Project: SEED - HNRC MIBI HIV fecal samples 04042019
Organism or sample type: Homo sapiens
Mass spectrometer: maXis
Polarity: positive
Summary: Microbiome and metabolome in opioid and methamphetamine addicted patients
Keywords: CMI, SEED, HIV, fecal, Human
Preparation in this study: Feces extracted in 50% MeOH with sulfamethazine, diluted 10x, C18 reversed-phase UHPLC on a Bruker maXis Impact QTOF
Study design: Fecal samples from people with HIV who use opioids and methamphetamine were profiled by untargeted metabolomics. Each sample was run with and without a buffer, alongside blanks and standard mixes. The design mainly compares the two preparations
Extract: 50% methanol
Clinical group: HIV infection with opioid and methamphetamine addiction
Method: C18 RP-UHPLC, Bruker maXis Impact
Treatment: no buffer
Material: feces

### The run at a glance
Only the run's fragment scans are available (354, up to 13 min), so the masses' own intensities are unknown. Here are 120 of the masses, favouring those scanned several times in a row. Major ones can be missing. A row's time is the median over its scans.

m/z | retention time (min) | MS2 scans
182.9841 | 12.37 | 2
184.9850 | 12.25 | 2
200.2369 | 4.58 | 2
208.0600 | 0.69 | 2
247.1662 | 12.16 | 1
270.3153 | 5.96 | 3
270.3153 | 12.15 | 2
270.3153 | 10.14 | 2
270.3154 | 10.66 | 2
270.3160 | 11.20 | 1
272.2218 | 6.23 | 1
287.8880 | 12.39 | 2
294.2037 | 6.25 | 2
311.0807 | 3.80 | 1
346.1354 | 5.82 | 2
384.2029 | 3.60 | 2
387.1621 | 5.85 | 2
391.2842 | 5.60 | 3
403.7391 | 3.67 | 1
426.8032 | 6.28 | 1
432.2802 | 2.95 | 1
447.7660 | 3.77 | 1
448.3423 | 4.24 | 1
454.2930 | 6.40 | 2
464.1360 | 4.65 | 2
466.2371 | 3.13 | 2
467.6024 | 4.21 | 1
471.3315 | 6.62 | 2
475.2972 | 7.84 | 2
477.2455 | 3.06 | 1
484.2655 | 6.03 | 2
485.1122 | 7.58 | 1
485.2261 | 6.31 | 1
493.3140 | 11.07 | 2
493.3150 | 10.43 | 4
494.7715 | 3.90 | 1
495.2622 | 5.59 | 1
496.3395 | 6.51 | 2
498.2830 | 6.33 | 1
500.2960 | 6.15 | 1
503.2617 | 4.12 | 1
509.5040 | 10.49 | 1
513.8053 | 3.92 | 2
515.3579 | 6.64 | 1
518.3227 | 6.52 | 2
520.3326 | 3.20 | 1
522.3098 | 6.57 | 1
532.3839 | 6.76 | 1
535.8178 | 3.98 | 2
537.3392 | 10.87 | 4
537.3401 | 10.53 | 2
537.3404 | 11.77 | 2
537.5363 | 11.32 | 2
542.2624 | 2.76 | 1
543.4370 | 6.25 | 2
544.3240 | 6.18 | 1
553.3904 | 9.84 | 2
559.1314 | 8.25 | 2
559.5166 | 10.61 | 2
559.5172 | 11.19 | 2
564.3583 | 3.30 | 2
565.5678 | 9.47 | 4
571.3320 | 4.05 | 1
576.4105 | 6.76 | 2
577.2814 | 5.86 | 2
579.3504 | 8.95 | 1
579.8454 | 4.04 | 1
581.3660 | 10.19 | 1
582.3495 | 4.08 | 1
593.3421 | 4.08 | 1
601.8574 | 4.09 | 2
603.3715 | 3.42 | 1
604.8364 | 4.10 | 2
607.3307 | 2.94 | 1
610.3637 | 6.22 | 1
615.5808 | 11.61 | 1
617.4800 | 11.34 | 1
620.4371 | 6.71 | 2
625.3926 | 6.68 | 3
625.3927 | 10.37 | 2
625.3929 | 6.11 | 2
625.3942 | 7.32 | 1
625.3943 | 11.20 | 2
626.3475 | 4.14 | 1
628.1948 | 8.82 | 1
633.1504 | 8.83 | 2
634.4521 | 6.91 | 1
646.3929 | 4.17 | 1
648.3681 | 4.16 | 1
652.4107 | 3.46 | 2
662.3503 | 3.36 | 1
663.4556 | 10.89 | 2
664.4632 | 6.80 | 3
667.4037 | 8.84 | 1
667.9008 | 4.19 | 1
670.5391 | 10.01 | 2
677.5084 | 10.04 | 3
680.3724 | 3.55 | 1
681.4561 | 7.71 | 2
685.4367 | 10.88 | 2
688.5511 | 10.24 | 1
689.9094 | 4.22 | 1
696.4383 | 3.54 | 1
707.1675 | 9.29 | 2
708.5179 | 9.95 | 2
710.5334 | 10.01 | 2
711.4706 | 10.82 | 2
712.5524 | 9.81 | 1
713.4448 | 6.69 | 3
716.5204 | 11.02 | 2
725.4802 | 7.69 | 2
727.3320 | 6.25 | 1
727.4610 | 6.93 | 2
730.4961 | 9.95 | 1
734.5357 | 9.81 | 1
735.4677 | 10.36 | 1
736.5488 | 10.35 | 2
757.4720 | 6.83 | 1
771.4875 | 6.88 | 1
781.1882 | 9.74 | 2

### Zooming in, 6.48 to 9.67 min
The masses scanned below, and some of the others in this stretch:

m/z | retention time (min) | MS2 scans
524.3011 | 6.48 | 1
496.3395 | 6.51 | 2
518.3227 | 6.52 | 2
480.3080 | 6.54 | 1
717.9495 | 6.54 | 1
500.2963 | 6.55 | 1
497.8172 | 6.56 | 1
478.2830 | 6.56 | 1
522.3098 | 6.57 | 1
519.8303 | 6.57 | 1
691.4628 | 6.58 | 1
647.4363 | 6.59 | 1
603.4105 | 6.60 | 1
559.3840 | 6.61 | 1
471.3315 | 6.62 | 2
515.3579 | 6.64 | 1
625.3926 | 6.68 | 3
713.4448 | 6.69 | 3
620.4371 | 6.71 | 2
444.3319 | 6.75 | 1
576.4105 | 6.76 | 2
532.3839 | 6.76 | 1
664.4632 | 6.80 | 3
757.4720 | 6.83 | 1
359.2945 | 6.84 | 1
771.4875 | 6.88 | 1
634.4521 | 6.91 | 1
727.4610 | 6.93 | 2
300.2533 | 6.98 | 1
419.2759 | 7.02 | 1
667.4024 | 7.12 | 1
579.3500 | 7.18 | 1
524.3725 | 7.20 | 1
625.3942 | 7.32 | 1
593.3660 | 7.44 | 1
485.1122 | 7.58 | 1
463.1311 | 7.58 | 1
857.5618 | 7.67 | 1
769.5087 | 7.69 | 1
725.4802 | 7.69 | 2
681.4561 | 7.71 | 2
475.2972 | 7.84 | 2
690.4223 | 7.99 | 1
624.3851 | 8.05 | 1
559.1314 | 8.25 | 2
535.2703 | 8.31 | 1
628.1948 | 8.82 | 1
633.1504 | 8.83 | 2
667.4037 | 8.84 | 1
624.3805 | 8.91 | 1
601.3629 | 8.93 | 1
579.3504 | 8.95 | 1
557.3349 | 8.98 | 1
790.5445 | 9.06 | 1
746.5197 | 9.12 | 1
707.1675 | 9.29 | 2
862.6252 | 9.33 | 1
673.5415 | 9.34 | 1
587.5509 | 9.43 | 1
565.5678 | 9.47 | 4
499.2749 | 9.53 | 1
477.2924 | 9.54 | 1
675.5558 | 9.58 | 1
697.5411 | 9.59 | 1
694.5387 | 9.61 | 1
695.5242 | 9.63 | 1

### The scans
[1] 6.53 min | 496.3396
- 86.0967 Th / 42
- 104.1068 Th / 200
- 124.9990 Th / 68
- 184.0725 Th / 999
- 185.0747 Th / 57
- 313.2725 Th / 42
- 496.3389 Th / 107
LPC 16:0, C24H50NO7P, [M+H]+; lysophosphatidylcholine by its class-specific fragments. The spectrum gives chain length, not branching or attachment site.
Assigned peaks: 496.3389 C24H51NO7P+ (precursor) | 313.2725 C19H37O3+ loss of C5H14NO4P | 184.0725 C5H15NO4P+ | 124.9990 C2H6O4P+ | 104.1068 C5H14NO+ | 86.0967 C5H12N+

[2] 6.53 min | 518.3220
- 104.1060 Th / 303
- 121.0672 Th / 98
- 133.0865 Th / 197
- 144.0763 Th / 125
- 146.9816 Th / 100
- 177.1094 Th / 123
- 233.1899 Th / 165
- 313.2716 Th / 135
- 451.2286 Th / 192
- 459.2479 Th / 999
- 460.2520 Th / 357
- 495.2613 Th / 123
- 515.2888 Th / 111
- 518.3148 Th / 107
Appears at about the same time as scan 1, and the two masses fit one molecule, C24H50NO7P, as [M+H]+ there and [M+Na]+ here. Probably LPC 16:0, C24H50NO7P, as [M+Na]+. (p = 0.73).
Assigned peaks: 518.3148 C24H50NNaO7P+ (precursor) | 459.2479 C21H41NaO7P+ loss of C3H9N | 313.2716 C19H37O3+ | 233.1899 C16H25O+ | 146.9816 C2H5NaO4P+ | 104.1060 C5H14NO+

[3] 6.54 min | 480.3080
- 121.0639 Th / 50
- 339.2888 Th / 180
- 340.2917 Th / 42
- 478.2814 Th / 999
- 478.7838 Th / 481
Best ion formula, uncertain: C23H47NO7P+. Much of the strong signal is not assigned to this ion.

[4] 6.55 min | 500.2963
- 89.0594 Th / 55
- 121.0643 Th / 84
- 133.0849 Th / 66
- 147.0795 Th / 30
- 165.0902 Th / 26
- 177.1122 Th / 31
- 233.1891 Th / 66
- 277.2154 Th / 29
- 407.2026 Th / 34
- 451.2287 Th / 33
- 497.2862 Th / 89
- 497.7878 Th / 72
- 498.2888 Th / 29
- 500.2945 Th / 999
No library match. No formula scored well. Low-mass fragments fit 89.0594 C4H9O2+. Often a marker: 89.0594 (polyethylene glycol unit); isomers are possible.

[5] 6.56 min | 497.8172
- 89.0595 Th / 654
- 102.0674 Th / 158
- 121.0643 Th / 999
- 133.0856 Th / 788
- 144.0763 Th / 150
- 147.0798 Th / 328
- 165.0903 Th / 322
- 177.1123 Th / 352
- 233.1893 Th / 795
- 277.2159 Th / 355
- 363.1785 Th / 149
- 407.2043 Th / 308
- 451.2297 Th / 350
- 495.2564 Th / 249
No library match. No formula scored well. Low-mass fragments fit 89.0595 C4H9O2+. Often a marker: 89.0595 (polyethylene glycol unit); isomers are possible.

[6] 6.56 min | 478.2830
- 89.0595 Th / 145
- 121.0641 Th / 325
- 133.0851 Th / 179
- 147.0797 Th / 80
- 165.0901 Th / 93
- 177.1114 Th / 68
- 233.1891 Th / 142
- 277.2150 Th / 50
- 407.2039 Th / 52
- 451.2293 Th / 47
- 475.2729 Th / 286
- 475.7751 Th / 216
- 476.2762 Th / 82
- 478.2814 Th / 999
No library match. No formula scored well. Low-mass fragments fit 89.0595 C4H9O2+. Often a marker: 89.0595 (polyethylene glycol unit); isomers are possible.

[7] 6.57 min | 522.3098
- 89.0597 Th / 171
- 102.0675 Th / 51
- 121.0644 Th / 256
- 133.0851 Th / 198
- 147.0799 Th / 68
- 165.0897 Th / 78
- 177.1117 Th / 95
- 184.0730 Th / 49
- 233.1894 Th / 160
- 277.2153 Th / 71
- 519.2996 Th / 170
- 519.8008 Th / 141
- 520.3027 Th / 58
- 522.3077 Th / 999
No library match. No formula scored well. Low-mass fragments fit 89.0597 C4H9O2+. Often a marker: 89.0597 (polyethylene glycol unit); isomers are possible.

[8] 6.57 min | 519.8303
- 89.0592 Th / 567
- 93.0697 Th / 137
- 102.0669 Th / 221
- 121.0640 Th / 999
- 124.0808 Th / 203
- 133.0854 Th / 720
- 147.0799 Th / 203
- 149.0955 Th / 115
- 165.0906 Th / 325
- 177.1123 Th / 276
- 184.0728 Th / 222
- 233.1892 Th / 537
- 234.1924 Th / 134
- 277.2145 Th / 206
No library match. No formula scored well. Low-mass fragments fit 93.0697 C7H9+, 89.0592 C4H9O2+. Often a marker: 89.0592 (polyethylene glycol unit); isomers are possible.

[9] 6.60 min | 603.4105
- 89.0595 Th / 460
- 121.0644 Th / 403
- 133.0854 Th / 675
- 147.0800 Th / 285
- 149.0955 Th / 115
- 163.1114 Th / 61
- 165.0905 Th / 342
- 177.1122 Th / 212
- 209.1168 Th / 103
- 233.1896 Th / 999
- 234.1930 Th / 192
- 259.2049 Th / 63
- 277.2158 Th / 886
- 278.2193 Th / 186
Tentatively Igepal CA, CC(C)(C)CC(C)(C)c1ccc(OCCOCCOCCOCCOCCOCCOCCOCCOCCO)cc1 (C32H58O10, [M+H]+). (p = 0.55). Likely class: Benzene and substituted derivatives.
Possible structures for C32H58O10 [M+H]+ (probability): 0.55 Igepal CA, CC(C)(C)CC(C)(C)c1ccc(OCCOCCOCCOCCOCCOCCOCCOCCOCCO)cc1 | 0.45 none of these
Assigned peaks: 277.2158 C18H29O2+ | 259.2049 C18H27O+ | 233.1896 C16H25O+ | 209.1168 C12H17O3+ | 177.1122 C8H17O4+ | 165.0905 C10H13O2+ | 163.1114 C11H15O+ | 149.0955 C10H13O+ | 147.0800 C10H11O+ | 133.0854 C6H13O3+ | 121.0644 C8H9O+ | 89.0595 C4H9O2+

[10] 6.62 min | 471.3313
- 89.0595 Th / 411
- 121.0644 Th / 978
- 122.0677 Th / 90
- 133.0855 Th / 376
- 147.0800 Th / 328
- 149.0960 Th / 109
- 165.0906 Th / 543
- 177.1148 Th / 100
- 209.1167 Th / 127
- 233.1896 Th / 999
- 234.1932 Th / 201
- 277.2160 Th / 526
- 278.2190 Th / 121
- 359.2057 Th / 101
Tentatively CC(C)(C)CC(C)(C)c1ccc(OCCOCCOCCOCCOCCOCCO)cc1 (C26H46O7, [M+H]+). (p = 0.64). Likely class: Benzene and substituted derivatives.
Possible structures for C26H46O7 [M+H]+ (probability): 0.64 CC(C)(C)CC(C)(C)c1ccc(OCCOCCOCCOCCOCCOCCO)cc1 | 0.36 none of these
Assigned peaks: 359.2057 C18H31O7+ loss of C8H16 | 277.2160 C18H29O2+ loss of C8H18O5 | 233.1896 C16H25O+ | 209.1167 C12H17O3+ | 165.0906 C10H13O2+ | 149.0960 C10H13O+ | 147.0800 C10H11O+ | 121.0644 C8H9O+

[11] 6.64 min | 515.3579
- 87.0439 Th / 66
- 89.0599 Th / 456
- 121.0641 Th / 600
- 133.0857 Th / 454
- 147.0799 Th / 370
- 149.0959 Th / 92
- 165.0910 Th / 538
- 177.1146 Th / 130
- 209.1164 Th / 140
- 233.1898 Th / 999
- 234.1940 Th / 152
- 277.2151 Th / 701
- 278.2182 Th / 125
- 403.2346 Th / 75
Tentatively CC(C)(C)CC(C)(C)c1ccc(OCCOCCOCCOCCOCCOCCOCCO)cc1 (C28H50O8, [M+H]+). (p = 0.64). Likely class: Benzene and substituted derivatives.
Possible structures for C28H50O8 [M+H]+ (probability): 0.64 CC(C)(C)CC(C)(C)c1ccc(OCCOCCOCCOCCOCCOCCOCCO)cc1 | 0.03 CCCCCCCCc1ccc(OCCOCCOCCOCCOCCOCCOCCO)cc1 | 0.33 none of these
Assigned peaks: 277.2151 C18H29O2+ | 233.1898 C16H25O+ | 209.1164 C12H17O3+ | 165.0910 C10H13O2+ | 149.0959 C10H13O+ | 147.0799 C10H11O+ | 121.0641 C8H9O+ | 87.0439 C4H7O2+

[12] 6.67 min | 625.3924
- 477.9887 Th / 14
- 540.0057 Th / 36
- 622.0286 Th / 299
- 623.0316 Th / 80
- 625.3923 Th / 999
Elutes with scan 9, and the two masses fit one molecule, C32H58O10, as [M+H]+ there and [M+Na]+ here. So this ion is probably C32H58NaO10+.

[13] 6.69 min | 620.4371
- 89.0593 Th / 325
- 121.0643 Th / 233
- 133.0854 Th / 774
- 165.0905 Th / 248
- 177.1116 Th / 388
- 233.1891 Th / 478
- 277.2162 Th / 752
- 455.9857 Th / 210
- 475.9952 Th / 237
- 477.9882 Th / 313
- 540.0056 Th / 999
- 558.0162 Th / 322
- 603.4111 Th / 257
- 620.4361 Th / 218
Ion formula C32H62NO10+; adduct and structure open. (p = 1.00). Likely class: Benzene and substituted derivatives.
Assigned peaks: 620.4361 C32H62NO10+ (precursor) | 603.4111 C32H59O10+ loss of NH3 | 277.2162 C18H29O2+ | 233.1891 C16H25O+ | 177.1116 C8H17O4+ | 165.0905 C10H13O2+ | 133.0854 C6H13O3+ | 121.0643 C8H9O+ | 89.0593 C4H9O2+

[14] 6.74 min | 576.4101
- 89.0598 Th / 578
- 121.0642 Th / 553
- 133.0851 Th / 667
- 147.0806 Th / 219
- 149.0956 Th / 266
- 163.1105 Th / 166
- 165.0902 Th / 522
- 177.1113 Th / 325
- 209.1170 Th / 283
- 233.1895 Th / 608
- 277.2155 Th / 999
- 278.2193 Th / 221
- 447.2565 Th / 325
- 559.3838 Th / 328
Tentatively Anapoe-X-114, CC(C)(C)CC(C)(C)c1ccc(OCCOCCOCCOCCOCCOCCOCCOCCO)cc1 (C30H54O9, [M+NH4]+). (p = 0.51).
Possible structures for C30H54O9 [M+NH4]+ (probability): 0.51 Anapoe-X-114, CC(C)(C)CC(C)(C)c1ccc(OCCOCCOCCOCCOCCOCCOCCOCCO)cc1 | 0.11 CCCCCCCCc1ccc(OCCOCCOCCOCCOCCOCCOCCOCCO)cc1 | 0.38 none of these
Assigned peaks: 559.3838 C30H55O9+ loss of NH3 | 447.2565 C22H39O9+ loss of C8H19N | 277.2155 C18H29O2+ | 233.1895 C16H25O+ | 209.1170 C12H17O3+ | 177.1113 C8H17O4+ | 165.0902 C10H13O2+ | 163.1105 C11H15O+ | 149.0956 C10H13O+ | 147.0806 C10H11O+ | 133.0851 C6H13O3+ | 121.0642 C8H9O+ | 89.0598 C4H9O2+

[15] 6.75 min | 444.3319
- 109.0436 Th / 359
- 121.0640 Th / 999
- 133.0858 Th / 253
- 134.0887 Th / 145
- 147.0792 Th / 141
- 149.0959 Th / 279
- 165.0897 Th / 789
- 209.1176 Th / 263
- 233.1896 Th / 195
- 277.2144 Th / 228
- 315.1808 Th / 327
Tentatively CC(C)(C)CC(C)(C)c1ccc(OCCOCCOCCOCCOCCO)cc1 (C24H42O6, [M+NH4]+). (p = 0.68). Likely class: Benzene and substituted derivatives.
Possible structures for C24H42O6 [M+NH4]+ (probability): 0.68 CC(C)(C)CC(C)(C)c1ccc(OCCOCCOCCOCCOCCO)cc1 | 0.04 CCCCCC(C)(C)c1ccc(OCCOCCOCCOCCOCCO)cc1 | 0.28 none of these
Assigned peaks: 315.1808 C16H27O6+ loss of C8H19N | 233.1896 C16H25O+ | 209.1176 C12H17O3+ | 165.0897 C10H13O2+ | 149.0959 C10H13O+ | 147.0792 C10H11O+ | 121.0640 C8H9O+

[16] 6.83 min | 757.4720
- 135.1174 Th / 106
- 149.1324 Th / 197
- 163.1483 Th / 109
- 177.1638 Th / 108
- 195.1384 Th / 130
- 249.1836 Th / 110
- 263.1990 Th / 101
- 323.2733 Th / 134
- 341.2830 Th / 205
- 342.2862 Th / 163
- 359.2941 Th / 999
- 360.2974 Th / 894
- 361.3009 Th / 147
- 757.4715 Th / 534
Likely formula C38H70O13 ([M+Na]+, ion C38H70NaO13+). This ion alone may not settle the call. (p = 0.72).
Assigned peaks: 757.4715 C38H70NaO13+ (precursor) | 359.2941 C24H39O2+ | 341.2830 C24H37O+ | 323.2733 C24H35+ | 249.1836 C16H25O2+ | 195.1384 C12H19O2+ | 177.1638 C13H21+ | 163.1483 C12H19+ | 149.1324 C11H17+ | 135.1174 C10H15+

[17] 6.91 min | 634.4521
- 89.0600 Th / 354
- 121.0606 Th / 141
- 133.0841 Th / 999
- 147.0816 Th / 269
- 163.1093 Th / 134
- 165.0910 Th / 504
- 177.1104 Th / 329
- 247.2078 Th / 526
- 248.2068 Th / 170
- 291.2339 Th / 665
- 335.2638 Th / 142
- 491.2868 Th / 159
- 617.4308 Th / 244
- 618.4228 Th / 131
Ion formula C33H64NO10+; adduct and structure open. A better scan would help confirm this.

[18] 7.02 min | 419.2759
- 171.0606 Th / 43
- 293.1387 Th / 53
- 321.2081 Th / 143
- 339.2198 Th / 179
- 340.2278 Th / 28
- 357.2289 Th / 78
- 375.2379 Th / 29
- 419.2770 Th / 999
Best ion formula, uncertain: C23H40NaO5+. A better scan would help confirm this.

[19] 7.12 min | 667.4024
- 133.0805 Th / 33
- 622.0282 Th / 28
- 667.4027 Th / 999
Ion formula C34H60NaO11+; adduct and structure open. This ion alone may not settle the call.

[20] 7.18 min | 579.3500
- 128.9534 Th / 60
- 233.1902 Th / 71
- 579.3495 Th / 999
Likely formula C30H52O9 ([M+Na]+, ion C30H52NaO9+). This ion alone may not settle the call. (p = 0.92).
Assigned peaks: 579.3495 C30H52NaO9+ (precursor) | 233.1902 C16H25O+

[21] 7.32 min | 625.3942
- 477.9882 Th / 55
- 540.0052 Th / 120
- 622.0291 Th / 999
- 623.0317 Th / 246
Best ion formula, uncertain: C32H58NaO10+. This ion alone may not settle the call. Much of the strong signal is not assigned to this ion.

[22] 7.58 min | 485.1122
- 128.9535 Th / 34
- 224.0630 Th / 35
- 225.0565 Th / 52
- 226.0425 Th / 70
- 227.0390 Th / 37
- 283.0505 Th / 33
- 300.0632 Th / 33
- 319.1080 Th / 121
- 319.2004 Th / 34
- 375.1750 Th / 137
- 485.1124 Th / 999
Ion formula C23H21F3N2NaO3S+; adduct and structure open. This ion alone may not settle the call.

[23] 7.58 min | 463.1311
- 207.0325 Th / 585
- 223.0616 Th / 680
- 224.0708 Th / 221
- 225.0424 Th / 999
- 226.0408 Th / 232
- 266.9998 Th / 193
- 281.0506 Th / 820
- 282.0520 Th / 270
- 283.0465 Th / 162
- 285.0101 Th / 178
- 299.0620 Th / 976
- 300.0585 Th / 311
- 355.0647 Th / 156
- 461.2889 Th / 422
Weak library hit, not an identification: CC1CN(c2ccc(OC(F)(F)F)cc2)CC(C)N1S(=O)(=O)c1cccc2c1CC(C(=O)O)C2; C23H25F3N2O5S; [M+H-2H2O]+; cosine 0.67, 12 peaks. No formula scored well.

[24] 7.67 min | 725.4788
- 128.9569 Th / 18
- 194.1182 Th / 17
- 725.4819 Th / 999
Best ion formula, uncertain: C38H70NaO11+. This ion alone may not settle the call.

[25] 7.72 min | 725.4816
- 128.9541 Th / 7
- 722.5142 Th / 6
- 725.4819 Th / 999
Ion formula C38H70NaO11+; adduct and structure open. This ion alone may not settle the call.

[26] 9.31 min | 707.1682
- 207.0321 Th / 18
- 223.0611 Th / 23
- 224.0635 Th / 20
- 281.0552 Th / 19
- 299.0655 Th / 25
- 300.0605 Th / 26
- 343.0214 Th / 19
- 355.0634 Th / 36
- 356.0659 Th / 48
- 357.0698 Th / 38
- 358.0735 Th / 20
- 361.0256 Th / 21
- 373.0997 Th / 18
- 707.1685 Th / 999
Likely siloxane background ion. (p = 0.95)

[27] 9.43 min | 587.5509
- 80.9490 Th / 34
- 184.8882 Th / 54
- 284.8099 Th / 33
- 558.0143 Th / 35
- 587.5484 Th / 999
Ion formula C36H72N2NaO2+; adduct and structure open. This ion alone may not settle the call.

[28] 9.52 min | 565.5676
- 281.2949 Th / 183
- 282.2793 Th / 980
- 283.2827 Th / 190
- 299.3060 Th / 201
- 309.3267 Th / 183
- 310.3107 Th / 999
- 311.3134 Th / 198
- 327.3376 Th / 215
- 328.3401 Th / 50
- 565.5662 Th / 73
[M+H]+ of C36H72N2O2; probably N-[2-(hexadecanoylamino)ethyl]octadecanamide, CCCCCCCCCCCCCCCCCC(=O)NCCNC(=O)CCCCCCCCCCCCCCC or a near isomer. (p = 0.73). Likely class: Fatty Acyls.
Assigned peaks: 565.5662 C36H73N2O2+ (precursor) | 327.3376 C20H43N2O+ | 310.3107 C20H40NO+ | 309.3267 C20H41N2+ | 299.3060 C18H39N2O+ | 282.2793 C18H36NO+ | 281.2949 C18H37N2+

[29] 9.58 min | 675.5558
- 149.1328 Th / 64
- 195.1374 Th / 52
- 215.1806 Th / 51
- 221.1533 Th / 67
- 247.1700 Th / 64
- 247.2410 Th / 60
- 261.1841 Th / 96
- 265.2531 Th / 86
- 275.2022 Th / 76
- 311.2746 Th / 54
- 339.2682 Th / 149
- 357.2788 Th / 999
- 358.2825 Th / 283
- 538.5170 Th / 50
Likely formula C42H74O6 ([M+H]+, ion C42H75O6+). (p = 0.88). Likely class: Steroids and steroid derivatives.
Possible structures for C42H74O6 [M+H]+ (probability): 0.08 CCCCCCC(O)CCCCCCCCCCC(=O)OC1CCC2(C)C(CCC3C2CC(O)C2(C)C(C(C)CCC(=O)O)CCC32)C1 (in silico) | 0.06 CCCCCCC(O)CCCCCCCCCCC(=O)OC1CCC2(C)C(C1)CC(O)C1C2CCC2(C)C(C(C)CCC(=O)O)CCC12 (in silico) | 0.86 none of these
Assigned peaks: 357.2788 C24H37O2+ | 339.2682 C24H35O+ | 265.2531 C18H33O+ | 261.1841 C17H25O2+ | 247.2410 C18H31+ | 247.1700 C16H23O2+ | 221.1533 C14H21O2+ | 195.1374 C12H19O2+ | 149.1328 C11H17+

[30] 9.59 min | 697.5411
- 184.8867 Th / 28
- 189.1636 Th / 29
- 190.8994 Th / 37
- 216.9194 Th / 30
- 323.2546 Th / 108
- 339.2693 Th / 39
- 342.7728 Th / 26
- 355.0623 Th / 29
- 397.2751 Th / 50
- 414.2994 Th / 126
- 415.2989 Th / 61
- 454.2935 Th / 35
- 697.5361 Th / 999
Elutes with scan 29, and the two masses fit one molecule, C42H74O6, as [M+H]+ there and [M+Na]+ here. Going by this scan only: Best ion formula, uncertain: C44H73O6+. A better scan would help confirm this.

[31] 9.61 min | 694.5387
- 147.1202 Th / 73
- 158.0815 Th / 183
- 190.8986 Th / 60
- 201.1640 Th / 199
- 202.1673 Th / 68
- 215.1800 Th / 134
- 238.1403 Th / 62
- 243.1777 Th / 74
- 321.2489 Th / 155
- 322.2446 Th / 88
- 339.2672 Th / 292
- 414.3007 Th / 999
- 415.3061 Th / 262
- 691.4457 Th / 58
[M+H-H2O]+ of C44H73NO6; a weak lead is CCCCCC=CCC=CCCCCCCCC(=O)OC1CCC2(C)C(CCC3C2CC(O)C2(C)C(C(C)CCC(=O)NCC(=O)O)CCC32)C1 or something close to it. (p = 0.56).
Assigned peaks: 414.3007 C26H40NO3+ | 339.2672 C24H35O+ | 215.1800 C16H23+ | 201.1640 C15H21+ | 158.0815 C7H12NO3+

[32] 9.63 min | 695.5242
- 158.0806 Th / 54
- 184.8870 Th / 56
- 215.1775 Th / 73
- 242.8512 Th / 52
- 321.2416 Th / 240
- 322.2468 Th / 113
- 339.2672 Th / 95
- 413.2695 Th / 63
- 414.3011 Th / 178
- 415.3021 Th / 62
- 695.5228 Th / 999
Elutes with scan 31, and together they fit one molecule, C44H73NO6, as [M+H-H2O]+ there and [M+H-NH3]+ here. That would make the ion C44H71O6+.

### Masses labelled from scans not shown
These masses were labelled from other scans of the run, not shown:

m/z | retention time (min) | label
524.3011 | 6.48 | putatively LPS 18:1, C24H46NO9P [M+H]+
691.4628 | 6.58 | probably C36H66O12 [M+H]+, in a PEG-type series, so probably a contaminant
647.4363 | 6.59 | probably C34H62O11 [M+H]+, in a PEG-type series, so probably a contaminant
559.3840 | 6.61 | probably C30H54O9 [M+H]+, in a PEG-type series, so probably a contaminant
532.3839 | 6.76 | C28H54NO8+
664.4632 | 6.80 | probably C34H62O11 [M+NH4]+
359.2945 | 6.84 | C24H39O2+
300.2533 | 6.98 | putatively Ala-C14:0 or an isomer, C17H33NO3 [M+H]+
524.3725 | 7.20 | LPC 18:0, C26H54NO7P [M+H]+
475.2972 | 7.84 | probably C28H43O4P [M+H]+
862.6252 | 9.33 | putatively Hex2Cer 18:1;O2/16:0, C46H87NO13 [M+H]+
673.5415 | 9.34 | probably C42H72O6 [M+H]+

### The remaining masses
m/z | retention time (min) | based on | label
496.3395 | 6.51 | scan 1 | LPC 16:0, C24H50NO7P [M+H]+
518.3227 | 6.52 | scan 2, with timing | probably [M+Na]+ of the molecule that gives 496.3395 (LPC 16:0)
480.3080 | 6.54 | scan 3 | tentatively C23H47NO7P+ (the spectrum may be mixed)
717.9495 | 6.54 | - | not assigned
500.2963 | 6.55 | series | probably a PEG-type polymer or detergent, in a series with steps of C2H4O
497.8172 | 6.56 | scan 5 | not assigned
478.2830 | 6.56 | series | probably a PEG-type polymer or detergent, in a series with steps of C2H4O
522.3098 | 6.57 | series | probably a PEG-type polymer or detergent, in a series with steps of C2H4O
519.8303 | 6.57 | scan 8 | not assigned
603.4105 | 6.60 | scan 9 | tentatively Igepal CA, C32H58O10 [M+H]+, usually a lab contaminant
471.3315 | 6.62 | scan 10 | tentatively CC(C)(C)CC(C)(C)c1ccc(OCCOCCOCCOCCOCCOCCO)cc1, C26H46O7 [M+H]+, usually a lab contaminant
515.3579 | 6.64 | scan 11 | tentatively CC(C)(C)CC(C)(C)c1ccc(OCCOCCOCCOCCOCCOCCOCCO)cc1, C28H50O8 [M+H]+, usually a lab contaminant
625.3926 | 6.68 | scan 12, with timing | probably [M+Na]+ of the molecule that gives 603.4105 (tentatively Igepal CA), usually a lab contaminant
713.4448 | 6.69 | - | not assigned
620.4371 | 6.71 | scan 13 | C32H62NO10+
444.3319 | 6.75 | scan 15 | tentatively CC(C)(C)CC(C)(C)c1ccc(OCCOCCOCCOCCOCCO)cc1, C24H42O6 [M+NH4]+, usually a lab contaminant
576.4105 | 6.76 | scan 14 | tentatively Anapoe-X-114, C30H54O9 [M+NH4]+, usually a lab contaminant
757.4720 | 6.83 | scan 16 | probably C38H70O13 [M+Na]+
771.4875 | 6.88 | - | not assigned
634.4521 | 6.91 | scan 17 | probably C33H64NO10+
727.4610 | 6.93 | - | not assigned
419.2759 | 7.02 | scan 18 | tentatively C23H40NaO5+
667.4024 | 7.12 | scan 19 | probably C34H60NaO11+
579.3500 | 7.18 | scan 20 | probably C30H52O9 [M+Na]+
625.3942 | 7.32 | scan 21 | tentatively C32H58NaO10+ (the spectrum may be mixed)
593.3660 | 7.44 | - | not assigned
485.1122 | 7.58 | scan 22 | probably C23H21F3N2NaO3S+
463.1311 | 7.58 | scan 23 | not assigned
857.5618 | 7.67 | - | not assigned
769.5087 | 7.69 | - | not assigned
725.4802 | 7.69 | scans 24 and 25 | tentatively C38H70NaO11+
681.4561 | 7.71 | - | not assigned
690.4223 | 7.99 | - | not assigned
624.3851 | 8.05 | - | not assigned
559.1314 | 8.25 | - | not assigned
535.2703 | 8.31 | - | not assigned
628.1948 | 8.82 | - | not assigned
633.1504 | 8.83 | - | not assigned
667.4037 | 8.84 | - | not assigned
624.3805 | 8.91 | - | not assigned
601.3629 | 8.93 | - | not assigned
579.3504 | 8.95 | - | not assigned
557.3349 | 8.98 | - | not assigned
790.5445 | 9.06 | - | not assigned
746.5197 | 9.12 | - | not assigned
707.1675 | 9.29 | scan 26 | probably a siloxane background ion
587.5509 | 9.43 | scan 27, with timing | probably [M+Na]+ of the molecule that gives 565.5678 (likely N-[2-(hexadecanoylamino)ethyl]octadecanamide or an isomer), usually a lab contaminant
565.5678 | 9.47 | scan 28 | likely N-[2-(hexadecanoylamino)ethyl]octadecanamide or an isomer, C36H72N2O2 [M+H]+, usually a lab contaminant
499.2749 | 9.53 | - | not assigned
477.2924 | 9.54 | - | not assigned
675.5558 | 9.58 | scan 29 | probably C42H74O6 [M+H]+
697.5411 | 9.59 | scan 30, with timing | tentatively C44H73O6+, though it may just be [M+Na]+ of the molecule that gives 675.5558 (C42H74O6)
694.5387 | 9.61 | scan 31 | tentatively CCCCCC=CCC=CCCCCCCCC(=O)OC1CCC2(C)C(CCC3C2CC(O)C2(C)C(C(C)CCC(=O)NCC(=O)O)CCC32)C1 or an isomer, C44H73NO6 [M+H-H2O]+
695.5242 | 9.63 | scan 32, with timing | probably [M+H-NH3]+ of the molecule that gives 694.5387 (C44H73NO6)

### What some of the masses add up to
- At 6.51 min, 2 masses probably come from one molecule, LPC 16:0 (C24H50NO7P): 496.3395 [M+H]+ and 518.3227 [M+Na]+.
- At 6.60 min, 2 masses probably come from one molecule, tentatively Igepal CA (C32H58O10), usually a lab contaminant: 603.4105 [M+H]+ and 625.3926 [M+Na]+.
- At 9.47 min, 2 masses probably come from one molecule, likely N-[2-(hexadecanoylamino)ethyl]octadecanamide or an isomer (C36H72N2O2), usually a lab contaminant: 565.5678 [M+H]+ and 587.5509 [M+Na]+.
- At 9.61 min, 2 masses probably come from one molecule, tentatively CCCCCC=CCC=CCCCCCCCC(=O)OC1CCC2(C)C(CCC3C2CC(O)C2(C)C(C(C)CCC(=O)NCC(=O)O)CCC32)C1 or an isomer (C44H73NO6): 694.5387 [M+H-H2O]+ and 695.5242 [M+H-NH3]+.